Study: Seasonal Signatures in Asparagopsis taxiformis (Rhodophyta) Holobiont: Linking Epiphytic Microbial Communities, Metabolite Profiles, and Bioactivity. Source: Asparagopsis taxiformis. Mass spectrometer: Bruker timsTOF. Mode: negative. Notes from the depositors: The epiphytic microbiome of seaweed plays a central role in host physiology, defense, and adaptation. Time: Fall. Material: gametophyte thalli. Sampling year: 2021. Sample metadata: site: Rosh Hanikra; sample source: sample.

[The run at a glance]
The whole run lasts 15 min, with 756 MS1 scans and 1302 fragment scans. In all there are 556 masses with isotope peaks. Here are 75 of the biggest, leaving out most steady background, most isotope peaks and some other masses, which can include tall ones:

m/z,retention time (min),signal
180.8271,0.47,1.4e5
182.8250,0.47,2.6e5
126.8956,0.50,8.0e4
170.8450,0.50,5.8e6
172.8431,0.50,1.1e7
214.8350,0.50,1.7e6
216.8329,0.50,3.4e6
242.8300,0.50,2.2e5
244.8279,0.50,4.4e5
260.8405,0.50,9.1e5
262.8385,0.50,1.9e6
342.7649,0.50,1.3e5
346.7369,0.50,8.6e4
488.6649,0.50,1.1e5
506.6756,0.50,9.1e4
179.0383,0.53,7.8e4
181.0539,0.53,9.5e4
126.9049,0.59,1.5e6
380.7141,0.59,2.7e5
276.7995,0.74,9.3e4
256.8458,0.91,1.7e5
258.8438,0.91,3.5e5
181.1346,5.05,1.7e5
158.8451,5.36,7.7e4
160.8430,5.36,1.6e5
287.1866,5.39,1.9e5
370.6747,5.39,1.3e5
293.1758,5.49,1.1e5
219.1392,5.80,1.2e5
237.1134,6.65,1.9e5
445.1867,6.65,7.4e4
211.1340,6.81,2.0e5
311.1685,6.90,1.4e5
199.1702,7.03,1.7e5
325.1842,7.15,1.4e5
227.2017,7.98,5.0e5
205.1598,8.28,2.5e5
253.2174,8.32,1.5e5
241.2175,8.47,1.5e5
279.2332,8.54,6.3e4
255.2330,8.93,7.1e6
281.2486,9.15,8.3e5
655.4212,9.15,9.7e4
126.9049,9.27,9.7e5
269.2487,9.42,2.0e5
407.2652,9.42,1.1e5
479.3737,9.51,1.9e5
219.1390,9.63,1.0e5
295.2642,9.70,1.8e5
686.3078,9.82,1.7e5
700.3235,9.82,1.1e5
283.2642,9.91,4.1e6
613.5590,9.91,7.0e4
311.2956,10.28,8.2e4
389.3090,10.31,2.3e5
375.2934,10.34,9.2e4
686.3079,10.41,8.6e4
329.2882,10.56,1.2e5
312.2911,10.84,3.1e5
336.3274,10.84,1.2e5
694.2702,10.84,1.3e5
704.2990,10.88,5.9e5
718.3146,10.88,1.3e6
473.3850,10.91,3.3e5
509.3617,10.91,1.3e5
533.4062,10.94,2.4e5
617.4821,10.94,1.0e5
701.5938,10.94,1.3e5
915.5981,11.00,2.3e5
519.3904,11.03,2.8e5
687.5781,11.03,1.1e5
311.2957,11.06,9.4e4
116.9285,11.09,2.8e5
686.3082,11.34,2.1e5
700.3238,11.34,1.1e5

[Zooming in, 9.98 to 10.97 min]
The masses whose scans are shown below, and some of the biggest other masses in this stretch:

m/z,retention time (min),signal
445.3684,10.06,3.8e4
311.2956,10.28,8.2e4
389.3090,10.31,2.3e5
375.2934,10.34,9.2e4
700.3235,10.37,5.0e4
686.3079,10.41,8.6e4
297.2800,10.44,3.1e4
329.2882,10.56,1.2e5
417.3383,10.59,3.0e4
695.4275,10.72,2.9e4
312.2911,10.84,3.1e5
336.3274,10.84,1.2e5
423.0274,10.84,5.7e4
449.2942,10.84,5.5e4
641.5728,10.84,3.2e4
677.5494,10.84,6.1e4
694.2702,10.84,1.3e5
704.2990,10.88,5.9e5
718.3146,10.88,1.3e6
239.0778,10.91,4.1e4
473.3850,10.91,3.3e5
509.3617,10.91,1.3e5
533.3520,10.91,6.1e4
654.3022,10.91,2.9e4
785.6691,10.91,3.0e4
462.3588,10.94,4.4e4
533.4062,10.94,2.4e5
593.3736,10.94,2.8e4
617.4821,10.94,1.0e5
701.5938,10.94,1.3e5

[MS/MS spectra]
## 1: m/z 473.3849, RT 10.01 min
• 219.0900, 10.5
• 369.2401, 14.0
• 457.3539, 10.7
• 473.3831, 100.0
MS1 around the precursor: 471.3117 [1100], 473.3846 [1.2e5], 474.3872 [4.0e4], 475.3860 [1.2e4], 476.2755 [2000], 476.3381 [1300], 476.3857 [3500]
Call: Ion formula probably C27H53O6-. This ion alone may not settle the call.

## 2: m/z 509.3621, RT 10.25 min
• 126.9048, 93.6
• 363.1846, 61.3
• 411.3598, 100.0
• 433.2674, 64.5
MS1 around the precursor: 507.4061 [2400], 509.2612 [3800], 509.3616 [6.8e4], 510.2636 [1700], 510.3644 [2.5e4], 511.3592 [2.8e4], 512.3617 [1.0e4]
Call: Ion formula probably C27H54ClO6-. This ion alone may not settle the call. Some main peaks are unassigned, so the spectrum may be mixed.

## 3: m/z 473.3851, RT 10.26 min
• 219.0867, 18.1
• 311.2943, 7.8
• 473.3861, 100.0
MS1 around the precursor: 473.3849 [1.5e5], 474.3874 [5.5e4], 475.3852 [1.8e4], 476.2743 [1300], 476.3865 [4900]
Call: Ion formula probably C27H53O6-. This ion alone may not settle the call. (p = 0.56).
Peak assignments:
  473.3861 = C27H53O6- precursor
  219.0867 = C9H15O6-

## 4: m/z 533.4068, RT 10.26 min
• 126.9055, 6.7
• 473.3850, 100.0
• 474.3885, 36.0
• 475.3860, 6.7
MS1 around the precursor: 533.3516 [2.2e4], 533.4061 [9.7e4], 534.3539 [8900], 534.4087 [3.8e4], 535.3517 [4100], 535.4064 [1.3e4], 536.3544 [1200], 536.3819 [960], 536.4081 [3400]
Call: Ion formula probably C29H57O8-. This ion alone may not settle the call. (p = 0.55).
Peak assignments:
  473.3850 = C27H53O6-

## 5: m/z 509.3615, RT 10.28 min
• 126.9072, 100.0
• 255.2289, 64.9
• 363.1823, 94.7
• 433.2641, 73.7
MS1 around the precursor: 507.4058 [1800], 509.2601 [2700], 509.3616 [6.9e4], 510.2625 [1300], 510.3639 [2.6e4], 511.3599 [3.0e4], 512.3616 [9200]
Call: Appears at about the same time as scan 4, and the two masses fit one molecule, C27H54O6, as [M+CH3COO]- there and [M+Cl]- here. That would make the ion C27H54ClO6-.

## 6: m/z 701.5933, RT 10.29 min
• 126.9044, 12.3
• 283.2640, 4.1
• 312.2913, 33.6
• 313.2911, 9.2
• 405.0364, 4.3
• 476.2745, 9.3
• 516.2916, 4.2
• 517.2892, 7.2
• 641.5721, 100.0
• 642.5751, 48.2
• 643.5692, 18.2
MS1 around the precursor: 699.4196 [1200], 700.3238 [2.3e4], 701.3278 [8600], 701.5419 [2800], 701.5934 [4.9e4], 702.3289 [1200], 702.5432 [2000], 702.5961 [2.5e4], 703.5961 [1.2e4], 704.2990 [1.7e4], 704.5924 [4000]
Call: Ion formula probably C41H81O8-. This ion alone may not settle the call.

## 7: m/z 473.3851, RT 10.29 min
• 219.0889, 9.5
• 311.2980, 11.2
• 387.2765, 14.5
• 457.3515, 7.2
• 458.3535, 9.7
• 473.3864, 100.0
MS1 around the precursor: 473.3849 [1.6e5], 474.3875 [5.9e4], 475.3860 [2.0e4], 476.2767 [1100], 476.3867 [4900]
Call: Appears at about the same time as scan 4, and the two masses fit one molecule, C27H54O6, as [M+CH3COO]- there and [M-H]- here. So this ion is probably C27H53O6-.

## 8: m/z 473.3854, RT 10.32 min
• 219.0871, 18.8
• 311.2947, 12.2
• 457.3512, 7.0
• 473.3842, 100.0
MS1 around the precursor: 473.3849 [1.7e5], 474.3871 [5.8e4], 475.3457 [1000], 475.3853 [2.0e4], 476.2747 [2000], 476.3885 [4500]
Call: Elutes with scan 4, and the two masses fit one molecule, C27H54O6, as [M+CH3COO]- there and [M-H]- here. So this ion is probably C27H53O6-.
Peak assignments:
  473.3842 = C27H53O6- precursor
  311.2947 = C20H39O2-
  219.0871 = C9H15O6-

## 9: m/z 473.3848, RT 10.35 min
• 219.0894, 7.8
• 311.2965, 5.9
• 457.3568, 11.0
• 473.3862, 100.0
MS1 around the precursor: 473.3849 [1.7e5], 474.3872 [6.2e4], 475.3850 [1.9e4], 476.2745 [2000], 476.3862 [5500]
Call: Comes out with scan 4, and together they fit one molecule, C27H54O6, as [M+CH3COO]- there and [M-H]- here. The ion is then C27H53O6-.

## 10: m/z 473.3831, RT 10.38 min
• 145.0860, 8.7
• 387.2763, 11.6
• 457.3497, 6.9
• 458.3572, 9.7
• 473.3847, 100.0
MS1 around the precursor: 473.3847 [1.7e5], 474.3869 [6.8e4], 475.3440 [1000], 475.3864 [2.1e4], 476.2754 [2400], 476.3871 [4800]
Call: Comes out with scan 4, and the two masses fit one molecule, C27H54O6, as [M+CH3COO]- there and [M-H]- here. So this ion is probably C27H53O6-.

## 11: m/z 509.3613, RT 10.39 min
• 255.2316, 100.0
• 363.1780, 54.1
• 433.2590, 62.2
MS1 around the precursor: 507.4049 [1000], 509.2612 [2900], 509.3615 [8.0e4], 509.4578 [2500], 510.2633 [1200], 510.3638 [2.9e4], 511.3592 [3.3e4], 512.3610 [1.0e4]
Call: Comes out with scan 4, and the two masses fit one molecule, C27H54O6, as [M+CH3COO]- there and [M+Cl]- here. So this ion is probably C27H54ClO6-.

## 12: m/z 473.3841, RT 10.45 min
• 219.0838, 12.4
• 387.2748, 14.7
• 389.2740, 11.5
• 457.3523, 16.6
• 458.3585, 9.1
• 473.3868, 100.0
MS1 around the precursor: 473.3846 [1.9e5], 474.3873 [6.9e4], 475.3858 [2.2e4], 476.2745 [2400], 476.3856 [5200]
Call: Elutes with scan 4, and together they fit one molecule, C27H54O6, as [M+CH3COO]- there and [M-H]- here. That would make the ion C27H53O6-.

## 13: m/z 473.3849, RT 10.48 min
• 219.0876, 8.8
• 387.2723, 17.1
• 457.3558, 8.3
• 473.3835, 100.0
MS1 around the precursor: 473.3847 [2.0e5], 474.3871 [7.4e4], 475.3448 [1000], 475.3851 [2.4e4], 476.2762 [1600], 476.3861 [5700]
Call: This mass peaks at the same time as that of scan 4, and the two masses fit one molecule, C27H54O6, as [M+CH3COO]- there and [M-H]- here. That would make the ion C27H53O6-.

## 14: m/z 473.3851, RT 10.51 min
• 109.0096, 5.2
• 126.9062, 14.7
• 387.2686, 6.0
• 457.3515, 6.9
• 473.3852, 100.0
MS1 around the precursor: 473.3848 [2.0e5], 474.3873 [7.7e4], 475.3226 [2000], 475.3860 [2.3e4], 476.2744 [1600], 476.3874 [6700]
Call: This mass peaks at the same time as that of scan 4, and together they fit one molecule, C27H54O6, as [M+CH3COO]- there and [M-H]- here. The ion is then C27H53O6-.

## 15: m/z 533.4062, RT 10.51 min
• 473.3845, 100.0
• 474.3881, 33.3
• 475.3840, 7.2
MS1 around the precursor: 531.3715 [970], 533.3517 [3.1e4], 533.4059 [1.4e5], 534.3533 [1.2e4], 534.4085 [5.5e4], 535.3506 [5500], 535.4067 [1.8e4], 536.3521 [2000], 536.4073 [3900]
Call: Ion formula probably C29H57O8-. This ion alone may not settle the call. (p = 0.66).
Peak assignments:
  473.3845 = C27H53O6-

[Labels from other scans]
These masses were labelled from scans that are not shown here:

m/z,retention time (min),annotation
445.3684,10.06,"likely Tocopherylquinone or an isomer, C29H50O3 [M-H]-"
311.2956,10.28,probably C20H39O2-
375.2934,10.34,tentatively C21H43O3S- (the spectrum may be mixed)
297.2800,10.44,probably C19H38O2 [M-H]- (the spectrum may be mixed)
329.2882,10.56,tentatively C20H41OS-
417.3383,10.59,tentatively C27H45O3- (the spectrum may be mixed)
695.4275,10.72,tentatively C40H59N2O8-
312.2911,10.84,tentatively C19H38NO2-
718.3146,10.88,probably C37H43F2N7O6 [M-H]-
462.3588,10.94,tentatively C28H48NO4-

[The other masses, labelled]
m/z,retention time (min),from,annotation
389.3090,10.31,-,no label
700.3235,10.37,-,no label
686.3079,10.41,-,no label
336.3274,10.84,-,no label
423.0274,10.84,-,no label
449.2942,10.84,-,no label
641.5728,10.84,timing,probably [M-H]- of the molecule that gives 701.5938 (tentatively C39H78O6)
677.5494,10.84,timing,probably [M+Cl]- of the molecule that gives 701.5938 (tentatively C39H78O6)
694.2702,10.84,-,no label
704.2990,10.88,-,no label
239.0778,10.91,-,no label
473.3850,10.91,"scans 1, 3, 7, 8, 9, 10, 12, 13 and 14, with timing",probably [M-H]- of the molecule that gives 533.4062 (tentatively C27H54O6)
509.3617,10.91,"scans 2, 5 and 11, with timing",probably [M+Cl]- of the molecule that gives 533.4062 (tentatively C27H54O6)
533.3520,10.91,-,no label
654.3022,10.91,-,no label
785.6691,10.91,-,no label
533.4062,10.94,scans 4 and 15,"tentatively C29H57O8-, which with 473.3850 and 509.3617 fits [M+CH3COO]- of C27H54O6"
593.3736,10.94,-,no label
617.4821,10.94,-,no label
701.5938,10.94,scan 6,"tentatively C41H81O8-, which with 641.5728 and 677.5494 fits [M+CH3COO]- of C39H78O6"

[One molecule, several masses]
- At 10.94 min, 3 masses probably come from one molecule, C27H54O6: 533.4062 [M+CH3COO]-, 473.3850 [M-H]- and 509.3617 [M+Cl]-.
- At 10.94 min, 3 masses probably come from one molecule, C39H78O6: 701.5938 [M+CH3COO]-, 641.5728 [M-H]- and 677.5494 [M+Cl]-.